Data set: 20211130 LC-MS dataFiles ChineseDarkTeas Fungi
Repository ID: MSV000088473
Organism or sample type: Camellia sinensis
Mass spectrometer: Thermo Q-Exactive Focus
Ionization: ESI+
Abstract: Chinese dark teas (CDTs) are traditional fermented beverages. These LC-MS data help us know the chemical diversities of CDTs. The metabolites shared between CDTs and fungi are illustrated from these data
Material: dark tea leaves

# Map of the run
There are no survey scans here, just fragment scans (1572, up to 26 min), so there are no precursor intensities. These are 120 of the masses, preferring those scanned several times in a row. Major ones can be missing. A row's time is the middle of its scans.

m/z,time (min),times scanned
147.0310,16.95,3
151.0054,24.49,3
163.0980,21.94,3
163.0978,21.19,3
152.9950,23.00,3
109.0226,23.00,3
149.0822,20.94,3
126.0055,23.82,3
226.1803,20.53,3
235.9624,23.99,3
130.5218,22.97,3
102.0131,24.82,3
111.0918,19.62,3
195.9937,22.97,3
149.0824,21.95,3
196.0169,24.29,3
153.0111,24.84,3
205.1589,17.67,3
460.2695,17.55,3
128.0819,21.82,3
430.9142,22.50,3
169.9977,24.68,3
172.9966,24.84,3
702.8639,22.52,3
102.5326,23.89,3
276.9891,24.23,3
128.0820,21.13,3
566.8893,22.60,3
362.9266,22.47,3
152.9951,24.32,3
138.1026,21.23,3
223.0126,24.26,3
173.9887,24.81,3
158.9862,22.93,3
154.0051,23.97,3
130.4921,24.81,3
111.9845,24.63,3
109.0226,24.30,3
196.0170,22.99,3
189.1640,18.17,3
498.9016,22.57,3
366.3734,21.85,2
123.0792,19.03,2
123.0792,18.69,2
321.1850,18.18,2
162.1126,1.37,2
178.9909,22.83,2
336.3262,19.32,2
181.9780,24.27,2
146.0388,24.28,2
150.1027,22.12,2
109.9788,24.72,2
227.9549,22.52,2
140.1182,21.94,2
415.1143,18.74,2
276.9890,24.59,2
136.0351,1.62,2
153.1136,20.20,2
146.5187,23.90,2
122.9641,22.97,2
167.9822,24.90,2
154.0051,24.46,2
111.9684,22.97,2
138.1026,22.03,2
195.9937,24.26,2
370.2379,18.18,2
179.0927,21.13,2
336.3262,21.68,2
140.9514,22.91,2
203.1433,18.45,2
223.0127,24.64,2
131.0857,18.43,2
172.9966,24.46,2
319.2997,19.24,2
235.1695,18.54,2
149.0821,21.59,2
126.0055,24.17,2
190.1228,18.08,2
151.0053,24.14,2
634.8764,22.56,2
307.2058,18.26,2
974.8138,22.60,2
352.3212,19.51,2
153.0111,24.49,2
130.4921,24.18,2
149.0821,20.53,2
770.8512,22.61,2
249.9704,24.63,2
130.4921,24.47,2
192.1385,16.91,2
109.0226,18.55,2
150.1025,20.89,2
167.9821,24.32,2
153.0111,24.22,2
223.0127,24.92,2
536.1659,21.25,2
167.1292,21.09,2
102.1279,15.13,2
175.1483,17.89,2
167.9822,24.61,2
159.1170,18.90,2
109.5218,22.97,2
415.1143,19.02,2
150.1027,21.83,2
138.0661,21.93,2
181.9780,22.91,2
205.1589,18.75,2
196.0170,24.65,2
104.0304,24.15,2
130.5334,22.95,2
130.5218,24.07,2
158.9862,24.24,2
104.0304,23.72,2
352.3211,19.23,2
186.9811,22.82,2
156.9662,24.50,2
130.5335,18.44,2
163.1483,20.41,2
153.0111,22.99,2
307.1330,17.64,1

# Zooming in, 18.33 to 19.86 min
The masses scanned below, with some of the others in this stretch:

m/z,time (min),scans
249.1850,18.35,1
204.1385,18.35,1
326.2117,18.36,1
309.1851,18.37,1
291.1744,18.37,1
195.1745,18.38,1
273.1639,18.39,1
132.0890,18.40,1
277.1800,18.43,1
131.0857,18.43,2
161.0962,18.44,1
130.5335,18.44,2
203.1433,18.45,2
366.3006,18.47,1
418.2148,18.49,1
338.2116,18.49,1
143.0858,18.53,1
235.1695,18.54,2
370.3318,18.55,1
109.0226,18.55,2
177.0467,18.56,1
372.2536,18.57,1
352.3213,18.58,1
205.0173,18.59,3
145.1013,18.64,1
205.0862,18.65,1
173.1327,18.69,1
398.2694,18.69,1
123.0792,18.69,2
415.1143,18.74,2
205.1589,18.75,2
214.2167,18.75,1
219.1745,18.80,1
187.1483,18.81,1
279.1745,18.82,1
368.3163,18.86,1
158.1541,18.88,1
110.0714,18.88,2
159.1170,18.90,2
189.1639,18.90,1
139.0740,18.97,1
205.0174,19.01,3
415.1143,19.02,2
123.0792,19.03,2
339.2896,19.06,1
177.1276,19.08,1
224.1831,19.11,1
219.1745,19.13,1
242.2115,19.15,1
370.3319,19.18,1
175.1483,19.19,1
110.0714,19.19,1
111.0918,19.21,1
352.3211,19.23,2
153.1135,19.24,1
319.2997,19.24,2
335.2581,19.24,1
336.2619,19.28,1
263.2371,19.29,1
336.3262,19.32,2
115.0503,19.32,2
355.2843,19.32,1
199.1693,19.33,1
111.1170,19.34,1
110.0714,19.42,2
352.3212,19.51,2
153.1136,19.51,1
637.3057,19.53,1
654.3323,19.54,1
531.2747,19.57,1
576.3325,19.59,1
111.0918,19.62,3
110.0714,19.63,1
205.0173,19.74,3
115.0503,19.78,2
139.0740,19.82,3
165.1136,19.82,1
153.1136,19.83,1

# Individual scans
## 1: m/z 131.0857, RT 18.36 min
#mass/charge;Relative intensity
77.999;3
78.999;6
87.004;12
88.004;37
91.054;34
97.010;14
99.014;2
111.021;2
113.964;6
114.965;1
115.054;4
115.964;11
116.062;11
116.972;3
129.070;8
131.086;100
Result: Best ion formula, uncertain: C10H11+.

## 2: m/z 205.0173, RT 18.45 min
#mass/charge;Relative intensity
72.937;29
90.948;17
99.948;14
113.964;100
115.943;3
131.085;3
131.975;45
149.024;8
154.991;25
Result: Likely inorganic or metal-containing ion.

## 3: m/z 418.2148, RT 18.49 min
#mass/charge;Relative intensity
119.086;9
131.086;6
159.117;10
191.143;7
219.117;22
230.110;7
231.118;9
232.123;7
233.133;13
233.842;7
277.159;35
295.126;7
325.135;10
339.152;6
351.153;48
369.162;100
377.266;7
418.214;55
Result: Small ions: 159.117 C12H15+, 131.086 C10H11+, 119.086 C9H11+. Formula: undetermined. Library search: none.

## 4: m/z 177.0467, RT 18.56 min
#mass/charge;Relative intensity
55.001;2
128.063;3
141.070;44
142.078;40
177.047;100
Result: Ion formula C11H10Cl+; adduct and structure open.
Possible structures for C11H9Cl [M+H]+ (probability):
  2-(chloromethylidene)-1H-naphthalene, ClC=C1C=Cc2ccccc2C1 16%
  1-chloro-3-methylazulene, Cc1cc(Cl)c2cccccc1-2 7%
  something else 77%
Peaks:
  m/z 177.047 C11H10Cl+ precursor
  m/z 142.078 C11H10+•
  m/z 141.070 C11H9+ (HCl lost)

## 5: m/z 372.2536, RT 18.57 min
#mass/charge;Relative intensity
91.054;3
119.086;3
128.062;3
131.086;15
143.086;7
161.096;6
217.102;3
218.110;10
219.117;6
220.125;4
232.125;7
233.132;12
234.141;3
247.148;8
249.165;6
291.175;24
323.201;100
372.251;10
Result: Likely formula C23H30O3 ([M+NH4]+, ion C23H34NO3+).
Peaks:
  m/z 372.251 C23H34NO3+ precursor
  m/z 323.201 C22H27O2+
  m/z 291.175 C21H23O+
  m/z 161.096 C11H13O+
  m/z 143.086 C11H11+
  m/z 131.086 C10H11+

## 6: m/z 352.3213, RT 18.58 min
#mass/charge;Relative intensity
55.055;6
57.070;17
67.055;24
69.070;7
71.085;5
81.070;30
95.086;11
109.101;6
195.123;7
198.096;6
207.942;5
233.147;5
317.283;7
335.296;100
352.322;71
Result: Ion formula C22H42NO2+; adduct and structure open.
Peaks:
  m/z 352.322 C22H42NO2+ precursor
  m/z 335.296 C22H39O2+ (NH3 lost)
  m/z 109.101 C8H13+
  m/z 95.086 C7H11+
  m/z 81.070 C6H9+
  m/z 71.085 C5H11+
  m/z 69.070 C5H9+
  m/z 67.055 C5H7+
  m/z 57.070 C4H9+
  m/z 55.055 C4H7+

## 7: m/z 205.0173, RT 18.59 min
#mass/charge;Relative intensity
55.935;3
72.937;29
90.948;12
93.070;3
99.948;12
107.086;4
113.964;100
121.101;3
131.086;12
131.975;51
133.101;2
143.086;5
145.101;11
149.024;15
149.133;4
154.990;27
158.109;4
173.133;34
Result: Likely inorganic or metal-containing ion.

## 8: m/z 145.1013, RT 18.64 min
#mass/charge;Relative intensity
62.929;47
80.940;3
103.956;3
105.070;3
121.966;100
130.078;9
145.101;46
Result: Best ion formula, uncertain: C11H13+. May be an in-source fragment. Some main peaks are unassigned, so the spectrum may be mixed.

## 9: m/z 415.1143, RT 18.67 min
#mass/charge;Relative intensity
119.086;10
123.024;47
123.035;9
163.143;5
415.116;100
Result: Likely formula C26H16F2O3 ([M+H]+, ion C26H17F2O3+). Likely class: Benzene and substituted derivatives.
Possible structures for C26H16F2O3 [M+H]+ (probability):
  O=C(c1ccc(F)cc1)c1ccc(Oc2ccc(C(=O)c3ccc(F)cc3)cc2)cc1 49%
  O=C(c1ccc(Oc2ccc(C(=O)c3cccc(F)c3)cc2)cc1)c1cccc(F)c1 5%
  something else 46%
Peaks:
  m/z 415.116 C26H17F2O3+ precursor
  m/z 123.024 C7H4FO+

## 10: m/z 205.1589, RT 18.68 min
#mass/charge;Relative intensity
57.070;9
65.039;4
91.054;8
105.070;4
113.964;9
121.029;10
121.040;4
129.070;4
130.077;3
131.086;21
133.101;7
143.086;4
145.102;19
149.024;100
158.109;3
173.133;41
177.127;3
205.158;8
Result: Ion formula C14H21O+; adduct and structure open. A better scan would help confirm this. Some main peaks are unassigned, so the spectrum may be mixed.

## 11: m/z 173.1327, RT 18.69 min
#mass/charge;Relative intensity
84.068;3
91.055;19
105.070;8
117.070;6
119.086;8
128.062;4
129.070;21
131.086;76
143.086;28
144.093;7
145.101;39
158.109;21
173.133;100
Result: Ion formula C13H17+; adduct and structure open.
Peaks:
  m/z 173.133 C13H17+ precursor
  m/z 158.109 C12H14+•
  m/z 145.101 C11H13+ (C2H4 lost)
  m/z 143.086 C11H11+ (C2H6 lost)
  m/z 131.086 C10H11+ (C3H6 lost)
  m/z 129.070 C10H9+ (C3H8 lost)
  m/z 119.086 C9H11+ (C4H6 lost)
  m/z 117.070 C9H9+ (C4H8 lost)
  m/z 105.070 C8H9+ (C5H8 lost)
  m/z 91.055 C7H7+ (C6H10 lost)

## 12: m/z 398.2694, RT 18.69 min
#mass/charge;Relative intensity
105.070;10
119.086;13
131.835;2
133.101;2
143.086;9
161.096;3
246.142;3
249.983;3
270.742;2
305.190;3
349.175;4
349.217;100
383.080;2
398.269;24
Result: Ion formula C25H36NO3+; adduct and structure open.
Peaks:
  m/z 398.269 C25H36NO3+ precursor
  m/z 349.217 C24H29O2+
  m/z 143.086 C11H11+
  m/z 119.086 C9H11+
  m/z 105.070 C8H9+

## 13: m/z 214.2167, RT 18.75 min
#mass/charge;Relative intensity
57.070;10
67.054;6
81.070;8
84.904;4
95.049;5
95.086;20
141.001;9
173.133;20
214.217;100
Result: Ion formula C13H28NO+; adduct and structure open.
Peaks:
  m/z 214.217 C13H28NO+ precursor
  m/z 95.086 C7H11+
  m/z 81.070 C6H9+
  m/z 67.054 C5H7+
  m/z 57.070 C4H9+

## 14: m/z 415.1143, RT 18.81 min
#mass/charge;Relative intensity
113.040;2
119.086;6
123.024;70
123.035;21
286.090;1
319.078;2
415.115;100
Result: Likely formula C26H16F2O3 ([M+H]+, ion C26H17F2O3+). Likely class: Benzene and substituted derivatives.
Possible structures for C26H16F2O3 [M+H]+ (probability):
  O=C(c1ccc(F)cc1)c1ccc(Oc2ccc(C(=O)c3ccc(F)cc3)cc2)cc1 49%
  O=C(c1ccc(Oc2ccc(C(=O)c3cccc(F)c3)cc2)cc1)c1cccc(F)c1 5%
  something else 46%

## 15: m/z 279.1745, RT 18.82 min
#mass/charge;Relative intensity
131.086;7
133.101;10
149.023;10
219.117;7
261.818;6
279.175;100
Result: Ion formula C20H23O+; adduct and structure open. May be an in-source fragment.
Peaks:
  m/z 279.175 C20H23O+ precursor
  m/z 219.117 C17H15+ (C3H8O lost)
  m/z 133.101 C10H13+
  m/z 131.086 C10H11+

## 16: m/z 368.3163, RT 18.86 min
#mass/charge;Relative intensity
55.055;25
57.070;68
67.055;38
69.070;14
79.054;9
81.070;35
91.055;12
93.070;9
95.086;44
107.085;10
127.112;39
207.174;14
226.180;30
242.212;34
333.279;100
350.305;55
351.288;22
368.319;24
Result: Likely formula C22H41NO3 ([M+H]+, ion C22H42NO3+).
Peaks:
  m/z 368.319 C22H42NO3+ precursor
  m/z 350.305 C22H40NO2+ (H2O lost)
  m/z 333.279 C22H37O2+ (H2O + NH3 lost)
  m/z 242.212 C14H28NO2+
  m/z 226.180 C13H24NO2+
  m/z 207.174 C14H23O+
  m/z 127.112 C8H15O+
  m/z 107.085 C8H11+
  m/z 95.086 C7H11+
  m/z 93.070 C7H9+
  m/z 91.055 C7H7+
  m/z 81.070 C6H9+
  m/z 79.054 C6H7+
  m/z 69.070 C5H9+
  m/z 67.055 C5H7+
  m/z 57.070 C4H9+
  m/z 55.055 C4H7+

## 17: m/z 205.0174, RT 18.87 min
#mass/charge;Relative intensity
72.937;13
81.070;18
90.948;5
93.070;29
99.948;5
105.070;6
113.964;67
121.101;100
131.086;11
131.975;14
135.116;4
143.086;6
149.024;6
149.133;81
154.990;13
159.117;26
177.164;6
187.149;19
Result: Probably not a sample metabolite as such: iron adduct ion, FeC7H9N4+. A better scan would help confirm this.

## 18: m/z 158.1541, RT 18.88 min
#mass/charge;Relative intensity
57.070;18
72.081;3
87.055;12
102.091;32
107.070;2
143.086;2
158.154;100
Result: Likely formula C9H19NO ([M+H]+, ion C9H20NO+).
Peaks:
  m/z 158.154 C9H20NO+ precursor
  m/z 102.091 C5H12NO+ (C4H8 lost)
  m/z 72.081 C4H10N+ (C5H10O lost)
  m/z 57.070 C4H9+

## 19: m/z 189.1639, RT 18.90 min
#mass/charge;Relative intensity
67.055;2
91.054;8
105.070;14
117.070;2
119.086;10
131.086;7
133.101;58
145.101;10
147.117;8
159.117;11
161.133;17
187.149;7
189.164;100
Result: Ion formula C14H21+; adduct and structure open.
Possible structures for C14H22O [M+H-H2O]+ (probability):
  2,6-Di-tert-butylphenol, CC(C)(C)c1cccc(C(C)(C)C)c1O 23%
  something else 77%
Peaks:
  m/z 189.164 C14H21+ precursor
  m/z 161.133 C12H17+ (C2H4 lost)
  m/z 159.117 C12H15+ (C2H6 lost)
  m/z 147.117 C11H15+ (C3H6 lost)
  m/z 145.101 C11H13+ (C3H8 lost)
  m/z 133.101 C10H13+ (C4H8 lost)
  m/z 131.086 C10H11+ (C4H10 lost)
  m/z 119.086 C9H11+ (C5H10 lost)
  m/z 117.070 C9H9+ (C5H12 lost)
  m/z 105.070 C8H9+ (C6H12 lost)
  m/z 91.054 C7H7+ (C7H14 lost)

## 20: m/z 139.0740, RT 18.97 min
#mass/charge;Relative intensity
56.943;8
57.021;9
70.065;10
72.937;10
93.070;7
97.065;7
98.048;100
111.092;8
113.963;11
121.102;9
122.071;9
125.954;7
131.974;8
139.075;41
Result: Small ions: 122.071 C6H8N3+, 97.065 C6H9O+, 93.070 C7H9+, 70.065 C4H8N+. Formula: undetermined. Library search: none.

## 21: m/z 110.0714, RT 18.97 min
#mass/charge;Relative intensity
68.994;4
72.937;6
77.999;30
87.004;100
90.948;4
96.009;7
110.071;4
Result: Best ion formula, uncertain: C5H8N3+. A better scan would help confirm this. Some main peaks are unassigned, so the spectrum may be mixed.

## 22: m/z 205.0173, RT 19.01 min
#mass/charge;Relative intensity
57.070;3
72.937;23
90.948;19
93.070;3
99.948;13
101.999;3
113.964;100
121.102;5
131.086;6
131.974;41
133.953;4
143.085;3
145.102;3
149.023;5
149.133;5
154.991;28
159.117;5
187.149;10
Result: Likely inorganic or metal-containing ion.

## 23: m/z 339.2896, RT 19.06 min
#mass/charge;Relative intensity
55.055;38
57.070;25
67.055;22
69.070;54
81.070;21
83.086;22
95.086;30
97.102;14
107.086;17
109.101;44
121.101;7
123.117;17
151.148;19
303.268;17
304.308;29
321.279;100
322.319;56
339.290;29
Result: Ion formula C21H39O3+; adduct and structure open.
Peaks:
  m/z 339.290 C21H39O3+ precursor
  m/z 321.279 C21H37O2+ (H2O lost)
  m/z 303.268 C21H35O+ (2 H2O lost)
  m/z 151.148 C11H19+
  m/z 123.117 C9H15+
  m/z 121.101 C9H13+
  m/z 109.101 C8H13+
  m/z 107.086 C8H11+
  m/z 97.102 C7H13+
  m/z 95.086 C7H11+
  m/z 83.086 C6H11+
  m/z 81.070 C6H9+
  m/z 69.070 C5H9+
  m/z 67.055 C5H7+
  m/z 57.070 C4H9+
  m/z 55.055 C4H7+

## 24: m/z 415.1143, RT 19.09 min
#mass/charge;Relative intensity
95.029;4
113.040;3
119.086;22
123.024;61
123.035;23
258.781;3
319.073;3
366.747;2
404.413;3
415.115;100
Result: Likely formula C26H16F2O3 ([M+H]+, ion C26H17F2O3+). Likely class: Benzene and substituted derivatives.
Possible structures for C26H16F2O3 [M+H]+ (probability):
  O=C(c1ccc(F)cc1)c1ccc(Oc2ccc(C(=O)c3ccc(F)cc3)cc2)cc1 49%
  O=C(c1ccc(Oc2ccc(C(=O)c3cccc(F)c3)cc2)cc1)c1cccc(F)c1 5%
  something else 46%
Peaks:
  m/z 415.115 C26H17F2O3+ precursor
  m/z 95.029 C6H4F+

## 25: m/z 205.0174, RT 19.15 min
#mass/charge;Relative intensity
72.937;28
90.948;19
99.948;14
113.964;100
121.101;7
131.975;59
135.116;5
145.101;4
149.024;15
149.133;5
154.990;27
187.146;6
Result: Likely inorganic or metal-containing ion.

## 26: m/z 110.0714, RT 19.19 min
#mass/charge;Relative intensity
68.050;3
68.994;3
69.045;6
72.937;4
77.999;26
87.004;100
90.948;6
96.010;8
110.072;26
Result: Likely formula C5H7N3 ([M+H]+, ion C5H8N3+). Some main peaks are unassigned, so the spectrum may be mixed.

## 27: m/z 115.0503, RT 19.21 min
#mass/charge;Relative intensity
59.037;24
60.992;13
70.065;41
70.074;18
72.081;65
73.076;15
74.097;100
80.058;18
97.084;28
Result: Best ion formula, uncertain: C4H7N2O2+.

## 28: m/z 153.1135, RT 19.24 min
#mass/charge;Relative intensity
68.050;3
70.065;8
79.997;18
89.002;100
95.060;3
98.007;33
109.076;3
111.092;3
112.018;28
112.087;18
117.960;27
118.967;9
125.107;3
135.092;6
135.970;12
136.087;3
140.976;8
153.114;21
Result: Ion formula C7H13N4+; adduct and structure open. A better scan would help confirm this. Some main peaks are unassigned, so the spectrum may be mixed.

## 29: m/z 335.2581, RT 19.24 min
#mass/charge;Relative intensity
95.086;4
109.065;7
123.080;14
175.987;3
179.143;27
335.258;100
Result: Best ion formula, uncertain: C21H35O3+. A better scan would help confirm this.
Possible structures for C21H34O3 [M+H]+ (probability):
  CC(C)C1CCC(C)C2OC(C)(CCCC3=CC(=O)CCC3)OC12 6%
  tert-butyl (2,6-ditert-butyl-4-ethylphenyl) carbonate, CCc1cc(C(C)(C)C)c(OC(=O)OC(C)(C)C)c(C(C)(C)C)c1 3%
  something else 91%
Peaks:
  m/z 335.258 C21H35O3+ precursor
  m/z 179.143 C12H19O+
  m/z 123.080 C8H11O+
  m/z 109.065 C7H9O+
  m/z 95.086 C7H11+

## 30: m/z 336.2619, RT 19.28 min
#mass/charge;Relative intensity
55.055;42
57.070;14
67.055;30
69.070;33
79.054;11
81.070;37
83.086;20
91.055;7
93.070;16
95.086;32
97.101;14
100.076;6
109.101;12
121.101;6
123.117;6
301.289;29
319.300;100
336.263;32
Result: Best ion formula, uncertain: C21H35O3+. What was isolated is the M+1 isotope of that ion.

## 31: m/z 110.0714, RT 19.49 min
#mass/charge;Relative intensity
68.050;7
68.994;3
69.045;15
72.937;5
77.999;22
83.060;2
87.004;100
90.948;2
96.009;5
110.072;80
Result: Likely formula C5H7N3 ([M+H]+, ion C5H8N3+). Some main peaks are unassigned, so the spectrum may be mixed.

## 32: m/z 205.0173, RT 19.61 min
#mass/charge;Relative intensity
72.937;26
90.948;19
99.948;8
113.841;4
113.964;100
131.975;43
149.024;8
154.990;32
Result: Likely inorganic or metal-containing ion.

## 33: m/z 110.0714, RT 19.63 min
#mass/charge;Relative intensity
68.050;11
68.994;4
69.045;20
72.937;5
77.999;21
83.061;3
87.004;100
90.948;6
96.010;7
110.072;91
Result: Likely formula C5H7N3 ([M+H]+, ion C5H8N3+).

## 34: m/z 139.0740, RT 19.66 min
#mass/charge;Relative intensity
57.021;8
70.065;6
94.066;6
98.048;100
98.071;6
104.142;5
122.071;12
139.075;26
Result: Small ions: 122.071 C6H8N3+, 98.071 C4H8N3+, 94.066 C6H8N+, 70.065 C4H8N+. Formula: undetermined. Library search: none.

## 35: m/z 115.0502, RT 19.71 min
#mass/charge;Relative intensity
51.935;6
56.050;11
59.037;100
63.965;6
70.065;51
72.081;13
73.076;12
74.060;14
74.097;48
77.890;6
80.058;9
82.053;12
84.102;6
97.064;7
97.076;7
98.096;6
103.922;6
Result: Best ion formula, uncertain: C4H7N2O2+.

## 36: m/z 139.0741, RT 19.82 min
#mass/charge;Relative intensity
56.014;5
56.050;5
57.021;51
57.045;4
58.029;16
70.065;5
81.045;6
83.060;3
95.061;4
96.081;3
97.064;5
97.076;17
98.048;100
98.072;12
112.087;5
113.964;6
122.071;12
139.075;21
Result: Small ions: 122.071 C6H8N3+, 98.072 C4H8N3+, 97.076 C5H9N2+, 81.045 C4H5N2+, 70.065 C4H8N+. Formula: undetermined. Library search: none.

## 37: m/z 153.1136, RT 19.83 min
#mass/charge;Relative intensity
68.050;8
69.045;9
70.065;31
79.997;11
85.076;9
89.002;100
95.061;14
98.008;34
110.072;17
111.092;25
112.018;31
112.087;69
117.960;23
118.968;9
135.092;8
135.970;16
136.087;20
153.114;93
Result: Ion formula C7H13N4+; adduct and structure open.

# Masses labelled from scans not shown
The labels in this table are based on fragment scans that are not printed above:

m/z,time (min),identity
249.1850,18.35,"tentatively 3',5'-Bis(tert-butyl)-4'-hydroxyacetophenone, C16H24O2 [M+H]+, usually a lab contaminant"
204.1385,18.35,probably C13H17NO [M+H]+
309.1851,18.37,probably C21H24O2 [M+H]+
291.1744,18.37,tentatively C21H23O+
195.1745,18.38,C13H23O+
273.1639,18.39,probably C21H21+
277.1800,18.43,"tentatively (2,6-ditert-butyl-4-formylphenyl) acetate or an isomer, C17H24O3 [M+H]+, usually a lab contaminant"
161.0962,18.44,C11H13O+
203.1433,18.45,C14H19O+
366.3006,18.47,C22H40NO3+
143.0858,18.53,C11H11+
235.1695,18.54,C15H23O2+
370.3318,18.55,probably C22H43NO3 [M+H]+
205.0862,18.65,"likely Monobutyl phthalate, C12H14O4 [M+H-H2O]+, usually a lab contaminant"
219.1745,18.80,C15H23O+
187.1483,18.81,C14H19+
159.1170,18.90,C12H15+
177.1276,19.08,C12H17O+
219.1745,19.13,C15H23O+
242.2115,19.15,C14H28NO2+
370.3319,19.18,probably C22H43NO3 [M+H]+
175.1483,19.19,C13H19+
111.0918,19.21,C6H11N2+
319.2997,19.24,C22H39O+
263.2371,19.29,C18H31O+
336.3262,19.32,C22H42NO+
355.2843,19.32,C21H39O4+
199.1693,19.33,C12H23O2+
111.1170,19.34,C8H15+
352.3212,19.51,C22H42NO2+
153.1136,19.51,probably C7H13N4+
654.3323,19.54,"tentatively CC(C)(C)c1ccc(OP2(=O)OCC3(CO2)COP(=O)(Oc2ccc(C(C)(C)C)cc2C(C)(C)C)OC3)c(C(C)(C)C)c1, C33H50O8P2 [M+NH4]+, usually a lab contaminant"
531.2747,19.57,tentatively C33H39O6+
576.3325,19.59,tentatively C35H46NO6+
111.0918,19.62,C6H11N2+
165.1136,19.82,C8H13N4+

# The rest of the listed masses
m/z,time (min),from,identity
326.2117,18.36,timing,probably [M+NH4]+ of the molecule that gives 309.1851 (C21H24O2)
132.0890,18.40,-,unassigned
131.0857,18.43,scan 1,tentatively C10H11+
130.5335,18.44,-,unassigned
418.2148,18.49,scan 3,unassigned
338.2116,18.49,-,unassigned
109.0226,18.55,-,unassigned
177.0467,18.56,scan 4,C11H10Cl+
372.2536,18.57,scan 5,probably C23H30O3 [M+NH4]+
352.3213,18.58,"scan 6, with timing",probably [M+H-H2O]+ of the molecule that gives 370.3318 (C22H43NO3)
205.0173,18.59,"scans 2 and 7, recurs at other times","probably an inorganic or metal-containing ion (perhaps background, or a peak's tail)"
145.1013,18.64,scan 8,tentatively C11H13+ (the spectrum may be mixed)
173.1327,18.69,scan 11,C13H17+
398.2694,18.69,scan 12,C25H36NO3+
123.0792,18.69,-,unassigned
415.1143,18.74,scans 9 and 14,probably C26H16F2O3 [M+H]+
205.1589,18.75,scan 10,probably C14H21O+ (the spectrum may be mixed)
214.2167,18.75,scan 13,C13H28NO+
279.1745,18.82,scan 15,probably C20H23O+
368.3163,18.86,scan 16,probably C22H41NO3 [M+H]+
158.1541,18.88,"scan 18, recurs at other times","probably C9H19NO [M+H]+ (perhaps background, or a peak's tail)"
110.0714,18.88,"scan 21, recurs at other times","tentatively C5H8N3+ (the spectrum may be mixed) (perhaps background, or a peak's tail)"
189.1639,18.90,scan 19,C14H21+
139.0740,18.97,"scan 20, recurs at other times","unassigned (perhaps background, or a peak's tail)"
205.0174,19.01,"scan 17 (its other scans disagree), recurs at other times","probably an iron adduct ion (perhaps background, or a peak's tail)"
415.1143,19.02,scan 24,probably C26H16F2O3 [M+H]+
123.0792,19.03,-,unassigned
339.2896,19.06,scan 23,C21H39O3+
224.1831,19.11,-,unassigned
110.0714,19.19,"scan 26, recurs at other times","probably C5H7N3 [M+H]+ (the spectrum may be mixed) (perhaps background, or a peak's tail)"
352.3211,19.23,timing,probably [M+H-H2O]+ of the molecule that gives 370.3319 (C22H43NO3)
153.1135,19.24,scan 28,probably C7H13N4+ (the spectrum may be mixed)
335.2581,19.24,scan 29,tentatively C21H35O3+
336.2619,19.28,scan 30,perhaps an isotope peak of C21H35O3+
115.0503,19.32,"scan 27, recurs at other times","tentatively C4H7N2O2+ (perhaps background, or a peak's tail)"
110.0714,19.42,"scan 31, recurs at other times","probably C5H7N3 [M+H]+ (the spectrum may be mixed) (perhaps background, or a peak's tail)"
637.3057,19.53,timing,"probably [M+H]+ of the molecule that gives 654.3323 (C33H50O8P2), usually a lab contaminant"
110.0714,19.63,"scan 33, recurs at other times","probably C5H7N3 [M+H]+ (perhaps background, or a peak's tail)"
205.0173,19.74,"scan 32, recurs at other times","probably an inorganic or metal-containing ion (perhaps background, or a peak's tail)"
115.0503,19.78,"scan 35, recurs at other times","tentatively C4H7N2O2+ (perhaps background, or a peak's tail)"
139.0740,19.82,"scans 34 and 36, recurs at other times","unassigned (perhaps background, or a peak's tail)"
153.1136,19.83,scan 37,probably C7H13N4+

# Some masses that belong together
- At 18.37 min, 2 masses probably come from one molecule, C21H24O2: 309.1851 [M+H]+ and 326.2117 [M+NH4]+.
- At 18.55 min, 2 masses probably come from one molecule, C22H43NO3: 370.3318 [M+H]+ and 352.3213 [M+H-H2O]+.
- At 19.18 min, 2 masses probably come from one molecule, C22H43NO3: 370.3319 [M+H]+ and 352.3211 [M+H-H2O]+.
- At 19.54 min, 2 masses probably come from one molecule, tentatively CC(C)(C)c1ccc(OP2(=O)OCC3(CO2)COP(=O)(Oc2ccc(C(C)(C)C)cc2C(C)(C)C)OC3)c(C(C)(C)C)c1 (C33H50O8P2), usually a lab contaminant: 654.3323 [M+NH4]+ and 637.3057 [M+H]+.